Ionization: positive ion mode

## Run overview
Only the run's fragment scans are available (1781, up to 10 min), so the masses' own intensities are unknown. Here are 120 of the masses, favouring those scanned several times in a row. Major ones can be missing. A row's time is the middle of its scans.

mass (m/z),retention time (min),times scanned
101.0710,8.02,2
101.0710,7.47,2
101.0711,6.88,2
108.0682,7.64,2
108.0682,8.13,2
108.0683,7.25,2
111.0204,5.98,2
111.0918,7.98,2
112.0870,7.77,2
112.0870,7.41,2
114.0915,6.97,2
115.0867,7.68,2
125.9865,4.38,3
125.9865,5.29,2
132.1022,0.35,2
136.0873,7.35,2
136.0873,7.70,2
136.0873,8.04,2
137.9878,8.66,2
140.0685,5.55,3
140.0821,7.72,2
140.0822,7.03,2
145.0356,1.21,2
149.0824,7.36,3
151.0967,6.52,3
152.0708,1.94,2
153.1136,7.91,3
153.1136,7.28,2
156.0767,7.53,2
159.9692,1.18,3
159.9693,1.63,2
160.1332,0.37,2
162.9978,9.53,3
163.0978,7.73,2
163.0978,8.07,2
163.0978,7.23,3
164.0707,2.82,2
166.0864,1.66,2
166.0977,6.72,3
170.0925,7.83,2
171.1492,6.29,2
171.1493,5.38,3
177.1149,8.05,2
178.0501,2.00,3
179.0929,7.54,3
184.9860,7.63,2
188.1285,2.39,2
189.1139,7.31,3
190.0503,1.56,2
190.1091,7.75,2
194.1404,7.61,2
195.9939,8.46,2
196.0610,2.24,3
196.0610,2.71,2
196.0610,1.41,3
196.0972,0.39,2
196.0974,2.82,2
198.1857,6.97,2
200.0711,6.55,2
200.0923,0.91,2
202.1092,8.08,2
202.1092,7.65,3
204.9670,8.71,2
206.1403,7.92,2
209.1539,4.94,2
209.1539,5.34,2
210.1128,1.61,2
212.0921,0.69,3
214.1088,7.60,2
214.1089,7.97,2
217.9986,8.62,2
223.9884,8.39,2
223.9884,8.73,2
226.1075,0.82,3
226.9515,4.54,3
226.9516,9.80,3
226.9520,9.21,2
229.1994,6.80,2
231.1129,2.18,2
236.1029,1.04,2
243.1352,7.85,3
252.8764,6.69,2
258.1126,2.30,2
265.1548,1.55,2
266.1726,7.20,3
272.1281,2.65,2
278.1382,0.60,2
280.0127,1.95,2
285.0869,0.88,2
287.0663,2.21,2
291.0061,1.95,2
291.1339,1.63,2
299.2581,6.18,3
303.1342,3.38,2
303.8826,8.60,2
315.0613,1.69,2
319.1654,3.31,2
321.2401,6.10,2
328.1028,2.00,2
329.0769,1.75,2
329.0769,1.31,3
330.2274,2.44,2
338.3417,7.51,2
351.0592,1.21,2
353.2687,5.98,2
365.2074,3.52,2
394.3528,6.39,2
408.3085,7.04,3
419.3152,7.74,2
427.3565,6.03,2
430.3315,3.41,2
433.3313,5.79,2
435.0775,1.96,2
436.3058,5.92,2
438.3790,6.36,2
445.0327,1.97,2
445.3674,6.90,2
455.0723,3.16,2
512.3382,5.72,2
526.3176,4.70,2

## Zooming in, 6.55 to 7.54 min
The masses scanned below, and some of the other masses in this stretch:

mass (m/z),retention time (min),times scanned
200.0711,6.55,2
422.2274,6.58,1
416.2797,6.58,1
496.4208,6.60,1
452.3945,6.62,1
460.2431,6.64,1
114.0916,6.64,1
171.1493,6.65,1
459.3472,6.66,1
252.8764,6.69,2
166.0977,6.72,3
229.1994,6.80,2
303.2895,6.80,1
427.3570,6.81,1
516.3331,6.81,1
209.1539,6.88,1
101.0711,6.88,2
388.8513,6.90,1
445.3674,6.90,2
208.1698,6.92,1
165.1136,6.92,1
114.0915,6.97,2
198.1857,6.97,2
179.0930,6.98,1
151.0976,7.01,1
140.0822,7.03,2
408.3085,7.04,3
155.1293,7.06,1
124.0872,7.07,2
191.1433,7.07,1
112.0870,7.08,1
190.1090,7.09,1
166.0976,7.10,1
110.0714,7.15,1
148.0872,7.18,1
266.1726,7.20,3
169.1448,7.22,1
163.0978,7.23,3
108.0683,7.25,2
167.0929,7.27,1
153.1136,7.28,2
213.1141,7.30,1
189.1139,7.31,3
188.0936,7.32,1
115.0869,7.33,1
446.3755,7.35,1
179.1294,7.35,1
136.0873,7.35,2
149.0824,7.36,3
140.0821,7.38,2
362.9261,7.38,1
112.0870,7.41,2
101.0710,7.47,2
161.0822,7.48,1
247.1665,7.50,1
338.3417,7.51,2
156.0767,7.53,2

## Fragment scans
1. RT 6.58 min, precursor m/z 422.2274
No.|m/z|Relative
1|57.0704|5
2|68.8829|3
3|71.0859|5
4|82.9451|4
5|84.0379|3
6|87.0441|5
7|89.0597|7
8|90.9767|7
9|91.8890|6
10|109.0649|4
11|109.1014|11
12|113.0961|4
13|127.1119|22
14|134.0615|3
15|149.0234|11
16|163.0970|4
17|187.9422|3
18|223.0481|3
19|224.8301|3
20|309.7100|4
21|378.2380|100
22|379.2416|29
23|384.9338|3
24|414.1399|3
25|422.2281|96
Neutral losses: CO2 to 378.2380. By mass alone: 127.1119 C8H15O+, 109.1014 C8H13+, 89.0597 C4H9O2+, 71.0859 C5H11+. No confident formula. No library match.

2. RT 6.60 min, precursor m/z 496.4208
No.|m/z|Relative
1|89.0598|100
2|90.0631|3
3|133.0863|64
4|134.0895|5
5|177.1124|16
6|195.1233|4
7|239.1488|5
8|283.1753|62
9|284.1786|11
Likely formula C26H54O7 ([M+NH4]+, ion C26H58NO7+). Likely class: Organooxygen compounds.
Peak formulas, by exact mass: 283.1753 C12H27O7+ | 239.1488 C10H23O6+

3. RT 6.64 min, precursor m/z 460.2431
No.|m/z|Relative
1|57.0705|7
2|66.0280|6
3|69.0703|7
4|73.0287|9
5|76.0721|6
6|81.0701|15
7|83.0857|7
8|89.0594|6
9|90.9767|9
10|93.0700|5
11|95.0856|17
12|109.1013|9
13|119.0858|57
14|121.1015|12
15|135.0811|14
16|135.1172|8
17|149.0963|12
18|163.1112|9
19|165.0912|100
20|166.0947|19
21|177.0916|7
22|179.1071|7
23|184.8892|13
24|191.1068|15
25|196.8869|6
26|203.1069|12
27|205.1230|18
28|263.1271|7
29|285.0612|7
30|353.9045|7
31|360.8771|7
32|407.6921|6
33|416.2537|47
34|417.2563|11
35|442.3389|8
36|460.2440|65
Neutral losses: CO2 to 416.2537. By mass alone: 149.0963 C10H13O+, 135.1172 C10H15+, 135.0811 C9H11O+, 121.1015 C9H13+, 119.0858 C9H11+, 109.1013 C8H13+, 95.0856 C7H11+, 93.0700 C7H9+, 89.0594 C4H9O2+, 83.0857 C6H11+, 81.0701 C6H9+, 73.0287 C3H5O2+, 69.0703 C5H9+. No confident formula. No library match.

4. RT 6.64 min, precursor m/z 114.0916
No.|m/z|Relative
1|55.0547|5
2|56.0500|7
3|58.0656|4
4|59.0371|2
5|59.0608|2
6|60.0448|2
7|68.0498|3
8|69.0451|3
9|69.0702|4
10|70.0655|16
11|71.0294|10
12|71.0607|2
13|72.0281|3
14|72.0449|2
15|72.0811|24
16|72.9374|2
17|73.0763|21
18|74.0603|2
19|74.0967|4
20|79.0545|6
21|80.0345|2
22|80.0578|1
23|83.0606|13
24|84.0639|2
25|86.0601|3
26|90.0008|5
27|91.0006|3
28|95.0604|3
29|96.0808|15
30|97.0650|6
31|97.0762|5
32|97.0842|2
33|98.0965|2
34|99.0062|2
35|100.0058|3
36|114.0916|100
The ion is C6H12NO+.
Peak formulas, by exact mass: 114.0916 C6H12NO+ (precursor) | 97.0650 C6H9O+ (loss of NH3) | 96.0808 C6H10N+ (loss of H2O) | 86.0601 C4H8NO+ (loss of C2H4) | 79.0545 C6H7+ (loss of H2O + NH3) | 74.0603 C3H8NO+ (loss of C3H4) | 72.0811 C4H10N+ (loss of C2H2O) | 72.0449 C3H6NO+ (loss of C3H6) | 70.0655 C4H8N+ (loss of C2H4O) | 69.0702 C5H9+ (loss of CH3NO) | 68.0498 C4H6N+ (loss of C2H6O) | 60.0448 C2H6NO+ (loss of C4H6) | 58.0656 C3H8N+ (loss of C3H4O) | 56.0500 C3H6N+ (loss of C3H6O) | 55.0547 C4H7+ (loss of C2H5NO)

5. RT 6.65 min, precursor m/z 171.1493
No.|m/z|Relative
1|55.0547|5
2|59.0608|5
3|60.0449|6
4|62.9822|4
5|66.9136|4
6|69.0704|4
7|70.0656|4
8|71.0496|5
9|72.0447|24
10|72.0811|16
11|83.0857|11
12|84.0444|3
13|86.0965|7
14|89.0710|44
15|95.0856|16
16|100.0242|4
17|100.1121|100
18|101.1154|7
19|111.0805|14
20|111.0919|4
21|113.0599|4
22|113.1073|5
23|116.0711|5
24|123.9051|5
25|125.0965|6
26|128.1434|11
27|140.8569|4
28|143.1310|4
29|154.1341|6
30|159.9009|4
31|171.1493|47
Likely formula C9H18N2O ([M+H]+, ion C9H19N2O+).
Chance of each structure for C9H18N2O [M+H]+: 3-amino-N-cyclohexylpropanamide, NCCC(=O)NC1CCCCC1 (4%) | 1-Cyclohexyl-3-ethylurea, CCNC(=O)NC1CCCCC1 (4%) | 2-amino-N-cyclohexylpropanamide, CC(N)C(=O)NC1CCCCC1 (3%) | something else (89%)
Peak formulas, by exact mass: 171.1493 C9H19N2O+ (precursor) | 128.1434 C8H18N+ (loss of HNCO) | 125.0965 C8H13O+ (loss of CH6N2) | 113.1073 C6H13N2+ (loss of C3H6O) | 111.0919 C6H11N2+ (loss of C3H8O) | 111.0805 C7H11O+ (loss of C2H8N2) | 100.1121 C6H14N+ (loss of C3H5NO) | 95.0856 C7H11+ (loss of C2H8N2O) | 89.0710 C3H9N2O+ (loss of C6H10) | 86.0965 C5H12N+ (loss of C4H7NO) | 83.0857 C6H11+ (loss of C3H8N2O) | 72.0811 C4H10N+ (loss of C5H9NO) | 72.0447 C3H6NO+ (loss of C6H13N) | 71.0496 C4H7O+ | 70.0656 C4H8N+ | 69.0704 C5H9+ | 60.0449 C2H6NO+ | 59.0608 C2H7N2+ | 55.0547 C4H7+

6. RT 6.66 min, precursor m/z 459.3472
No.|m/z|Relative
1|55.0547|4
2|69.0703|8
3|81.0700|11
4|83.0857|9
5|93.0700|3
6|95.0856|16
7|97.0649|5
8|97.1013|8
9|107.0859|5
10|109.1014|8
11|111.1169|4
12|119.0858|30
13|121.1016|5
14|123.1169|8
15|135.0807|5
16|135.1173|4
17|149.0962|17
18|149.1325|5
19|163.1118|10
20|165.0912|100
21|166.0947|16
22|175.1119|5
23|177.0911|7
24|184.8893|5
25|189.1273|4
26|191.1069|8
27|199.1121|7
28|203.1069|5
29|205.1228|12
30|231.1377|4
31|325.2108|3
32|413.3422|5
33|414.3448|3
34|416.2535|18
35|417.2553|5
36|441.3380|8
The ion is C29H47O4+. Likely class: Prenol lipids.
Peak formulas, by exact mass: 441.3380 C29H45O3+ (loss of H2O) | 413.3422 C28H45O2+ (loss of CH2O2) | 231.1377 C15H19O2+ | 205.1228 C13H17O2+ | 203.1069 C13H15O2+ | 199.1121 C14H15O+ | 191.1069 C12H15O2+ | 177.0911 C11H13O2+ | 175.1119 C12H15O+ | 165.0912 C10H13O2+ | 163.1118 C11H15O+ | 149.1325 C11H17+ | 149.0962 C10H13O+ | 135.1173 C10H15+ | 135.0807 C9H11O+ | 123.1169 C9H15+ | 121.1016 C9H13+ | 119.0858 C9H11+ | 111.1169 C8H15+ | 109.1014 C8H13+ | 107.0859 C8H11+ | 97.1013 C7H13+ | 97.0649 C6H9O+ | 95.0856 C7H11+ | 83.0857 C6H11+ | 81.0700 C6H9+ | 69.0703 C5H9+ | 55.0547 C4H7+

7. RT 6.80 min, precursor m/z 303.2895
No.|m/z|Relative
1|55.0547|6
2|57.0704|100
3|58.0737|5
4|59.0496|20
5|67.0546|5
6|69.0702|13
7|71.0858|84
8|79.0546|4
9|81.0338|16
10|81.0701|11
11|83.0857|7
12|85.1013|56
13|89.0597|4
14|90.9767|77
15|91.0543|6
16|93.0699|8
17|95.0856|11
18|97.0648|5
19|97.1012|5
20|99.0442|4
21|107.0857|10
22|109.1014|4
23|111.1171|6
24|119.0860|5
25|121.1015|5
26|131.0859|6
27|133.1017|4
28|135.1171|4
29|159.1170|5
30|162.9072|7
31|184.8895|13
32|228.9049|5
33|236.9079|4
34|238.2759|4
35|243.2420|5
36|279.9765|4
Likely formula C18H38O3 ([M+H]+, ion C18H39O3+).
Peak formulas, by exact mass: 121.1015 C9H13+ | 111.1171 C8H15+ | 107.0857 C8H11+ | 97.1012 C7H13+ | 97.0648 C6H9O+ | 95.0856 C7H11+ | 93.0699 C7H9+ | 85.1013 C6H13+ | 83.0857 C6H11+ | 81.0701 C6H9+ | 79.0546 C6H7+ | 71.0858 C5H11+ | 69.0702 C5H9+ | 67.0546 C5H7+ | 59.0496 C3H7O+ | 57.0704 C4H9+ | 55.0547 C4H7+

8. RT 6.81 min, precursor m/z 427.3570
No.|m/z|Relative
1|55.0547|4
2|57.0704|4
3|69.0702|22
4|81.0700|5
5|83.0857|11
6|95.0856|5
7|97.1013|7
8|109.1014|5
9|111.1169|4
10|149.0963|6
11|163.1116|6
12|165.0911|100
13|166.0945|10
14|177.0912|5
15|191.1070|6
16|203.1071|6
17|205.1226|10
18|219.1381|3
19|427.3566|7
The ion is C29H47O2+. Likely class: Prenol lipids.
Peak formulas, by exact mass: 427.3566 C29H47O2+ (precursor) | 205.1226 C13H17O2+ | 203.1071 C13H15O2+ | 191.1070 C12H15O2+ | 177.0912 C11H13O2+ | 165.0911 C10H13O2+ | 163.1116 C11H15O+ | 149.0963 C10H13O+ | 109.1014 C8H13+ | 97.1013 C7H13+ | 95.0856 C7H11+ | 83.0857 C6H11+ | 81.0700 C6H9+ | 69.0702 C5H9+

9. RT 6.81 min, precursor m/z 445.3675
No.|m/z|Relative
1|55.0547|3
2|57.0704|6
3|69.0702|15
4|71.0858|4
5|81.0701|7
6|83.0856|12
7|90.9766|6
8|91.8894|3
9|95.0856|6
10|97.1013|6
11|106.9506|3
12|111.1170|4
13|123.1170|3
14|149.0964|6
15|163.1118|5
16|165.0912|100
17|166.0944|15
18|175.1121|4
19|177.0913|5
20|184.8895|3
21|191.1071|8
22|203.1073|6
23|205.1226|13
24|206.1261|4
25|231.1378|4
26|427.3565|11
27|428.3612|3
The ion is C29H49O3+. Likely class: Prenol lipids.
Peak formulas, by exact mass: 427.3565 C29H47O2+ (loss of H2O) | 231.1378 C15H19O2+ | 205.1226 C13H17O2+ | 203.1073 C13H15O2+ | 191.1071 C12H15O2+ | 177.0913 C11H13O2+ | 165.0912 C10H13O2+ | 163.1118 C11H15O+ | 149.0964 C10H13O+ | 111.1170 C8H15+ | 97.1013 C7H13+ | 95.0856 C7H11+ | 83.0856 C6H11+ | 81.0701 C6H9+ | 69.0702 C5H9+ | 57.0704 C4H9+

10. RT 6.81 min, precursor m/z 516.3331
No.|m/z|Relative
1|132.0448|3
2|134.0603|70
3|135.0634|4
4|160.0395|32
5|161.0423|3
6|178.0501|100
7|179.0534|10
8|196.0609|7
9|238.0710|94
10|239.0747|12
Tentative formulas, best first: C25H51NNaO6S+ 0.10. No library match.

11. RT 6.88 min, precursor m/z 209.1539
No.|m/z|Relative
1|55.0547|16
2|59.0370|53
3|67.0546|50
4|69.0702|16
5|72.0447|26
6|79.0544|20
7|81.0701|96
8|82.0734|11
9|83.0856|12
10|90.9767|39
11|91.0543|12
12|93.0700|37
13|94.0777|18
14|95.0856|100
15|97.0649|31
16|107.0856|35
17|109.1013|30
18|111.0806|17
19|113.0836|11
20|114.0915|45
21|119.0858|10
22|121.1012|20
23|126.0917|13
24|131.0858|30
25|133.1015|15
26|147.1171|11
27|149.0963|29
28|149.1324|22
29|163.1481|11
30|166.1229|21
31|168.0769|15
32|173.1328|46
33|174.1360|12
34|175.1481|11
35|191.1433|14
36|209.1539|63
The ion is C13H21O2+.
Peak formulas, by exact mass: 209.1539 C13H21O2+ (precursor) | 191.1433 C13H19O+ (loss of H2O) | 173.1328 C13H17+ (loss of 2 H2O) | 163.1481 C12H19+ (loss of CH2O2) | 149.1324 C11H17+ (loss of C2H4O2) | 149.0963 C10H13O+ (loss of C3H8O) | 147.1171 C11H15+ (loss of C2H6O2) | 133.1015 C10H13+ (loss of C3H8O2) | 131.0858 C10H11+ | 121.1012 C9H13+ (loss of C4H8O2) | 119.0858 C9H11+ (loss of C4H10O2) | 111.0806 C7H11O+ (loss of C6H10O) | 109.1013 C8H13+ | 107.0856 C8H11+ | 97.0649 C6H9O+ | 95.0856 C7H11+ | 93.0700 C7H9+ | 91.0543 C7H7+ | 83.0856 C6H11+ | 81.0701 C6H9+ | 79.0544 C6H7+ | 69.0702 C5H9+ | 67.0546 C5H7+ | 55.0547 C4H7+

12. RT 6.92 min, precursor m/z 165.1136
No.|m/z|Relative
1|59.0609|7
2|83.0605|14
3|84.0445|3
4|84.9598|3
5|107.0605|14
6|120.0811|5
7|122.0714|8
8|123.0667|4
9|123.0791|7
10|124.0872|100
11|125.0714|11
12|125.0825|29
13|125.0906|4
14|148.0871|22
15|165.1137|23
The ion is C8H13N4+.
Peak formulas, by exact mass: 165.1137 C8H13N4+ (precursor) | 148.0871 C8H10N3+ (loss of NH3) | 125.0825 C5H9N4+ (loss of C3H4) | 124.0872 C6H10N3+ (loss of C2H3N) | 123.0667 C5H7N4+ (loss of C3H6) | 122.0714 C6H8N3+ (loss of C2H5N) | 107.0605 C6H7N2+ (loss of C2H6N2) | 83.0605 C4H7N2+ (loss of C4H6N2) | 59.0609 C2H7N2+

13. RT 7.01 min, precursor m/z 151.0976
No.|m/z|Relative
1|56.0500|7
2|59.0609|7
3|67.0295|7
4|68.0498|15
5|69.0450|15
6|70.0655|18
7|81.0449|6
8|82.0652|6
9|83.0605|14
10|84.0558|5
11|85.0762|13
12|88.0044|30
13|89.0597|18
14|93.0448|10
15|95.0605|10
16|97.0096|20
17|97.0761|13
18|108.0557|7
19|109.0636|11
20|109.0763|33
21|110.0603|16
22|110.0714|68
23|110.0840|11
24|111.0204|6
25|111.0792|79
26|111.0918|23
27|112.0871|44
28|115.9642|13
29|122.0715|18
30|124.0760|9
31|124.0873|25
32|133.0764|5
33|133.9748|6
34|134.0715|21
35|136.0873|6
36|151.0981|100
The ion is C7H11N4+.
Peak formulas, by exact mass: 151.0981 C7H11N4+ (precursor) | 134.0715 C7H8N3+ (loss of NH3) | 124.0873 C6H10N3+ (loss of HCN) | 122.0715 C6H8N3+ (loss of CH3N) | 112.0871 C5H10N3+ (loss of C2HN) | 111.0918 C6H11N2+ (loss of CN2) | 110.0714 C5H8N3+ (loss of C2H3N) | 109.0763 C6H9N2+ (loss of CH2N2) | 109.0636 C5H7N3+• | 108.0557 C5H6N3+ (loss of C2H5N) | 97.0761 C5H9N2+ (loss of C2H2N2) | 95.0605 C5H7N2+ (loss of C2H4N2) | 93.0448 C5H5N2+ (loss of C2H6N2) | 85.0762 C4H9N2+ (loss of C3H2N2) | 84.0558 C3H6N3+ (loss of C4H5N) | 83.0605 C4H7N2+ (loss of C3H4N2) | 82.0652 C5H8N+ (loss of C2H3N3) | 81.0449 C4H5N2+ (loss of C3H6N2) | 70.0655 C4H8N+ (loss of C3H3N3) | 69.0450 C3H5N2+ (loss of C4H6N2) | 68.0498 C4H6N+ (loss of C3H5N3) | 67.0295 C3H3N2+ (loss of C4H8N2) | 59.0609 C2H7N2+ (loss of C5H4N2) | 56.0500 C3H6N+ (loss of C4H5N3)

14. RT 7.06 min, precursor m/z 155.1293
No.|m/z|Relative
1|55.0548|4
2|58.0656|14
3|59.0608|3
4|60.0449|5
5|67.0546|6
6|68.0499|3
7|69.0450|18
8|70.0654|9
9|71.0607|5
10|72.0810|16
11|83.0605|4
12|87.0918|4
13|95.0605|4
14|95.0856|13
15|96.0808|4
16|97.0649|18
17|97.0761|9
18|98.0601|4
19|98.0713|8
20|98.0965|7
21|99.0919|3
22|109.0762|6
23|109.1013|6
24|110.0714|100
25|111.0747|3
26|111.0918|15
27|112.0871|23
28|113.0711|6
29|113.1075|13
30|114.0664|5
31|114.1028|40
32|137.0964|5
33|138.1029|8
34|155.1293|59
The ion is C7H15N4+.
Peak formulas, by exact mass: 155.1293 C7H15N4+ (precursor) | 138.1029 C7H12N3+ (loss of NH3) | 114.1028 C5H12N3+ (loss of C2H3N) | 113.1075 C6H13N2+ (loss of CH2N2) | 112.0871 C5H10N3+ (loss of C2H5N) | 111.0918 C6H11N2+ (loss of CH4N2) | 110.0714 C5H8N3+ (loss of C2H7N) | 109.0762 C6H9N2+ (loss of CH6N2) | 98.0965 C6H12N+ (loss of CH3N3) | 98.0713 C4H8N3+ (loss of C3H7N) | 97.0761 C5H9N2+ (loss of C2H6N2) | 96.0808 C6H10N+ (loss of CH5N3) | 95.0605 C5H7N2+ (loss of C2H8N2) | 72.0810 C4H10N+ (loss of C3H5N3) | 71.0607 C3H7N2+ (loss of C4H8N2) | 70.0654 C4H8N+ (loss of C3H7N3) | 69.0450 C3H5N2+ (loss of C4H10N2) | 67.0546 C5H7+ (loss of C2H8N4) | 58.0656 C3H8N+ (loss of C4H7N3)

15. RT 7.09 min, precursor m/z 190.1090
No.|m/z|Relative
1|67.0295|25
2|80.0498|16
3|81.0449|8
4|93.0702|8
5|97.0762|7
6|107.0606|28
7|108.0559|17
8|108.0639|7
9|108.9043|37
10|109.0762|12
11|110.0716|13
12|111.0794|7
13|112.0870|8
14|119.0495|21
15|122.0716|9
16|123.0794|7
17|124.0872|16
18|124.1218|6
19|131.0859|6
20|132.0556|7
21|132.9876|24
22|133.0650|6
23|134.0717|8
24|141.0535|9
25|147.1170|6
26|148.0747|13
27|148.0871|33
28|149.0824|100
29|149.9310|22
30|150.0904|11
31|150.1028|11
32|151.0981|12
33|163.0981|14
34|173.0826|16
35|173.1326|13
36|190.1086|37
The ion is C9H12N5+.
Peak formulas, by exact mass: 190.1086 C9H12N5+ (precursor) | 173.0826 C9H9N4+ (loss of NH3) | 163.0981 C8H11N4+ (loss of HCN) | 151.0981 C7H11N4+ (loss of C2HN) | 150.1028 C8H12N3+ (loss of CN2) | 149.0824 C7H9N4+ (loss of C2H3N) | 148.0871 C8H10N3+ (loss of CH2N2) | 148.0747 C7H8N4+• | 134.0717 C7H8N3+ (loss of C2H4N2) | 132.0556 C7H6N3+ (loss of C2H6N2) | 124.0872 C6H10N3+ (loss of C3H2N2) | 122.0716 C6H8N3+ (loss of C3H4N2) | 112.0870 C5H10N3+ (loss of C4H2N2) | 110.0716 C5H8N3+ (loss of C4H4N2) | 109.0762 C6H9N2+ (loss of C3H3N3) | 108.0559 C5H6N3+ (loss of C4H6N2) | 107.0606 C6H7N2+ (loss of C3H5N3) | 97.0762 C5H9N2+ (loss of C4H3N3) | 81.0449 C4H5N2+ | 80.0498 C5H6N+ | 67.0295 C3H3N2+

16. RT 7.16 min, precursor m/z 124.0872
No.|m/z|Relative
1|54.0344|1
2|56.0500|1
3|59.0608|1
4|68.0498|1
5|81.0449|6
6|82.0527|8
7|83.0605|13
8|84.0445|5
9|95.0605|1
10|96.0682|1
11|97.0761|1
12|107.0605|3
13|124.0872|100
The ion is C6H10N3+.
Peak formulas, by exact mass: 124.0872 C6H10N3+ (precursor) | 107.0605 C6H7N2+ (loss of NH3) | 97.0761 C5H9N2+ (loss of HCN) | 95.0605 C5H7N2+ (loss of CH3N) | 83.0605 C4H7N2+ (loss of C2H3N) | 81.0449 C4H5N2+ (loss of C2H5N) | 68.0498 C4H6N+ (loss of C2H4N2) | 59.0608 C2H7N2+ (loss of C4H3N) | 56.0500 C3H6N+ (loss of C3H4N2) | 54.0344 C3H4N+ (loss of C3H6N2)

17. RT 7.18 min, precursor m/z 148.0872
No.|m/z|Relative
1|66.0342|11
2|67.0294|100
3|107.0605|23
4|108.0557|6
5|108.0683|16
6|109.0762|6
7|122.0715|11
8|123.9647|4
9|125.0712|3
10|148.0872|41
The ion is C8H10N3+.
Peak formulas, by exact mass: 148.0872 C8H10N3+ (precursor) | 122.0715 C6H8N3+ (loss of C2H2) | 109.0762 C6H9N2+ (loss of C2HN) | 108.0683 C6H8N2+• | 108.0557 C5H6N3+ (loss of C3H4) | 107.0605 C6H7N2+ (loss of C2H3N) | 67.0294 C3H3N2+ (loss of C5H7N) | 66.0342 C4H4N+ (loss of C4H6N2)

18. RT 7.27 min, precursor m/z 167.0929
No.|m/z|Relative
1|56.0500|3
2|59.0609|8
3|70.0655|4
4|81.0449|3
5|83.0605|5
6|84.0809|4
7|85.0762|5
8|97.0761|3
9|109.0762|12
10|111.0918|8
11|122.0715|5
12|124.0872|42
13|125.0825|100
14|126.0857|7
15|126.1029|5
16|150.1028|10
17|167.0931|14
The ion is C7H11N4O+. Likely class: Organonitrogen compounds.
Peak formulas, by exact mass: 167.0931 C7H11N4O+ (precursor) | 125.0825 C5H9N4+ (loss of C2H2O) | 124.0872 C6H10N3+ (loss of HNCO) | 122.0715 C6H8N3+ (loss of CH3NO) | 111.0918 C6H11N2+ (loss of CN2O) | 109.0762 C6H9N2+ (loss of CH2N2O) | 85.0762 C4H9N2+ (loss of C3H2N2O) | 83.0605 C4H7N2+ (loss of C3H4N2O) | 70.0655 C4H8N+ (loss of C3H3N3O) | 59.0609 C2H7N2+

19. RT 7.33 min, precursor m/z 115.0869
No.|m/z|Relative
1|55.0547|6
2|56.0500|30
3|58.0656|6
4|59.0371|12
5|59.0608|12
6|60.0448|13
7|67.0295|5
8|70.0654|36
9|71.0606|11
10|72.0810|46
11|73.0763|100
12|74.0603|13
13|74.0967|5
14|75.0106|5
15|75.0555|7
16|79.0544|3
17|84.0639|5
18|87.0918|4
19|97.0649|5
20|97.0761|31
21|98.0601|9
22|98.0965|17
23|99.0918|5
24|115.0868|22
Likely formula C5H10N2O ([M+H]+, ion C5H11N2O+).
Peak formulas, by exact mass: 115.0868 C5H11N2O+ (precursor) | 98.0601 C5H8NO+ (loss of NH3) | 97.0761 C5H9N2+ (loss of H2O) | 75.0555 C2H7N2O+ (loss of C3H4) | 74.0603 C3H8NO+ (loss of C2H3N) | 73.0763 C3H9N2+ (loss of C2H2O) | 72.0810 C4H10N+ (loss of HNCO) | 71.0606 C3H7N2+ (loss of C2H4O) | 70.0654 C4H8N+ (loss of CH3NO) | 67.0295 C3H3N2+ | 60.0448 C2H6NO+ (loss of C3H5N) | 59.0608 C2H7N2+ (loss of C3H4O) | 58.0656 C3H8N+ (loss of C2H3NO) | 56.0500 C3H6N+ (loss of C2H5NO) | 55.0547 C4H7+ (loss of CH4N2O)

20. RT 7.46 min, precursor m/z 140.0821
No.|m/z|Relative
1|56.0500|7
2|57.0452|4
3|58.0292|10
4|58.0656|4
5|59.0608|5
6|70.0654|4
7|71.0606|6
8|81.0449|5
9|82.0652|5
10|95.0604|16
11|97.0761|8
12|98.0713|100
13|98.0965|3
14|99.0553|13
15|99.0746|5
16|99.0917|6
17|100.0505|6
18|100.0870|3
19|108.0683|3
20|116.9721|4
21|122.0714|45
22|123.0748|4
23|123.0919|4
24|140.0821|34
Likely formula C6H9N3O ([M+H]+, ion C6H10N3O+).
Peak formulas, by exact mass: 140.0821 C6H10N3O+ (precursor) | 122.0714 C6H8N3+ (loss of H2O) | 100.0505 C3H6N3O+ (loss of C3H4) | 99.0553 C4H7N2O+ (loss of C2H3N) | 98.0713 C4H8N3+ (loss of C2H2O) | 97.0761 C5H9N2+ (loss of HNCO) | 95.0604 C5H7N2+ (loss of CH3NO) | 82.0652 C5H8N+ (loss of CH2N2O) | 81.0449 C4H5N2+ (loss of C2H5NO) | 71.0606 C3H7N2+ (loss of C3H3NO) | 70.0654 C4H8N+ (loss of C2H2N2O) | 59.0608 C2H7N2+ (loss of C4H3NO) | 58.0292 C2H4NO+ (loss of C4H6N2) | 56.0500 C3H6N+ (loss of C3H4N2O)

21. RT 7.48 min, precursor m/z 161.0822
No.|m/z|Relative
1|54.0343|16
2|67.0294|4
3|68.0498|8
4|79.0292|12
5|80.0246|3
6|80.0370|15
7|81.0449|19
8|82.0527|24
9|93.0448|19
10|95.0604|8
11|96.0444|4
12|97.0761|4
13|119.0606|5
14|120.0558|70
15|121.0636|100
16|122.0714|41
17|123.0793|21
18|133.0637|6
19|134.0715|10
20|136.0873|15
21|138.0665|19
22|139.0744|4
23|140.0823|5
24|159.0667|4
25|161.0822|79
The ion is C8H9N4+.
Peak formulas, by exact mass: 161.0822 C8H9N4+ (precursor) | 134.0715 C7H8N3+ (loss of HCN) | 122.0714 C6H8N3+ (loss of C2HN) | 121.0636 C6H7N3+• | 120.0558 C6H6N3+ (loss of C2H3N) | 119.0606 C7H7N2+ (loss of CH2N2) | 95.0604 C5H7N2+ (loss of C3H2N2) | 93.0448 C5H5N2+ (loss of C3H4N2) | 81.0449 C4H5N2+ (loss of C4H4N2) | 80.0370 C4H4N2+• | 79.0292 C4H3N2+ (loss of C4H6N2) | 68.0498 C4H6N+ (loss of C4H3N3) | 54.0343 C3H4N+

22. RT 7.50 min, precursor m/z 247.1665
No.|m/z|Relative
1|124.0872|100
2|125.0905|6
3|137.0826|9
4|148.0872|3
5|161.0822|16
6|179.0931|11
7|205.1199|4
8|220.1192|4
The ion is C12H19N6+.
Peak formulas, by exact mass: 205.1199 C9H13N6+ (loss of C3H6) | 161.0822 C8H9N4+ (loss of C4H10N2) | 137.0826 C6H9N4+ | 124.0872 C6H10N3+

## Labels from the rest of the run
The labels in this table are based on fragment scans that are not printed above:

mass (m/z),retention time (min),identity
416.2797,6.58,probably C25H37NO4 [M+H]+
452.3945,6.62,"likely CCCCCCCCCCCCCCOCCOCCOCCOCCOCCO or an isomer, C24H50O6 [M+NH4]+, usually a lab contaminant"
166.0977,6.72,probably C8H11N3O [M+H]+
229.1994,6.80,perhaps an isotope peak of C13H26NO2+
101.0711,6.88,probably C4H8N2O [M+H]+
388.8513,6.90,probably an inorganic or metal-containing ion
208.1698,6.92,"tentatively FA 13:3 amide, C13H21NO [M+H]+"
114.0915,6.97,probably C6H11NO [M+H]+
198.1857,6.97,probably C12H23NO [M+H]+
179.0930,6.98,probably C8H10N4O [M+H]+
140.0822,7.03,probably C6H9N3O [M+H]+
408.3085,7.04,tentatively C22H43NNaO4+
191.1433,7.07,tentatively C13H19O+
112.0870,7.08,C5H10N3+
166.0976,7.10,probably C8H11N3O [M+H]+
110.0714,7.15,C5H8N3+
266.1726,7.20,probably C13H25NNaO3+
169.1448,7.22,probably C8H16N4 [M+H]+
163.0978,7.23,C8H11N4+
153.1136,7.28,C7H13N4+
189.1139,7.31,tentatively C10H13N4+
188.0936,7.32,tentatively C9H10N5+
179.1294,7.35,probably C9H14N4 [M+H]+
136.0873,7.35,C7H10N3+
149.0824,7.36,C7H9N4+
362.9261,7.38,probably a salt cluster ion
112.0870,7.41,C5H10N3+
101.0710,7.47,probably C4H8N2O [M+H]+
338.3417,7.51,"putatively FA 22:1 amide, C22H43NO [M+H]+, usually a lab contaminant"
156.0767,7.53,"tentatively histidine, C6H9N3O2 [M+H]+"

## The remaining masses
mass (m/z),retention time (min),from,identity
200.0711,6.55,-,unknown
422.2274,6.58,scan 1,unknown
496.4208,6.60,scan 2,"probably C26H54O7 [M+NH4]+, in a PEG-type series, so probably a contaminant"
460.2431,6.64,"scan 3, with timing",probably [M+2Na-H]+ of the molecule that gives 416.2797 (C25H37NO4)
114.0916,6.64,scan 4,C6H12NO+
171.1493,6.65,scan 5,probably C9H18N2O [M+H]+
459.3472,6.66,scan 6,C29H47O4+
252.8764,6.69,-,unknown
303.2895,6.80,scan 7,probably C18H38O3 [M+H]+
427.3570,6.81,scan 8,C29H47O2+
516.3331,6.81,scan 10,unknown
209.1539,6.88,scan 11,C13H21O2+
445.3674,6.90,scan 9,C29H49O3+
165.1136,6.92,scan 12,C8H13N4+
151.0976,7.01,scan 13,C7H11N4+
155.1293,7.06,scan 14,C7H15N4+
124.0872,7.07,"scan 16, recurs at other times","C6H10N3+ (perhaps background, or a peak's tail)"
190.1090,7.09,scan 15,C9H12N5+
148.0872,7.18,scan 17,C8H10N3+
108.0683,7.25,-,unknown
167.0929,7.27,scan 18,C7H11N4O+
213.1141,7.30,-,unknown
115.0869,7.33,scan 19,probably C5H10N2O [M+H]+
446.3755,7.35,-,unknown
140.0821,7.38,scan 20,probably C6H9N3O [M+H]+
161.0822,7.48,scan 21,C8H9N4+
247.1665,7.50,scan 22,C12H19N6+

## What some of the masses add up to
- At 6.58 min, 2 masses probably come from one molecule, C25H37NO4: 416.2797 [M+H]+ and 460.2431 [M+2Na-H]+.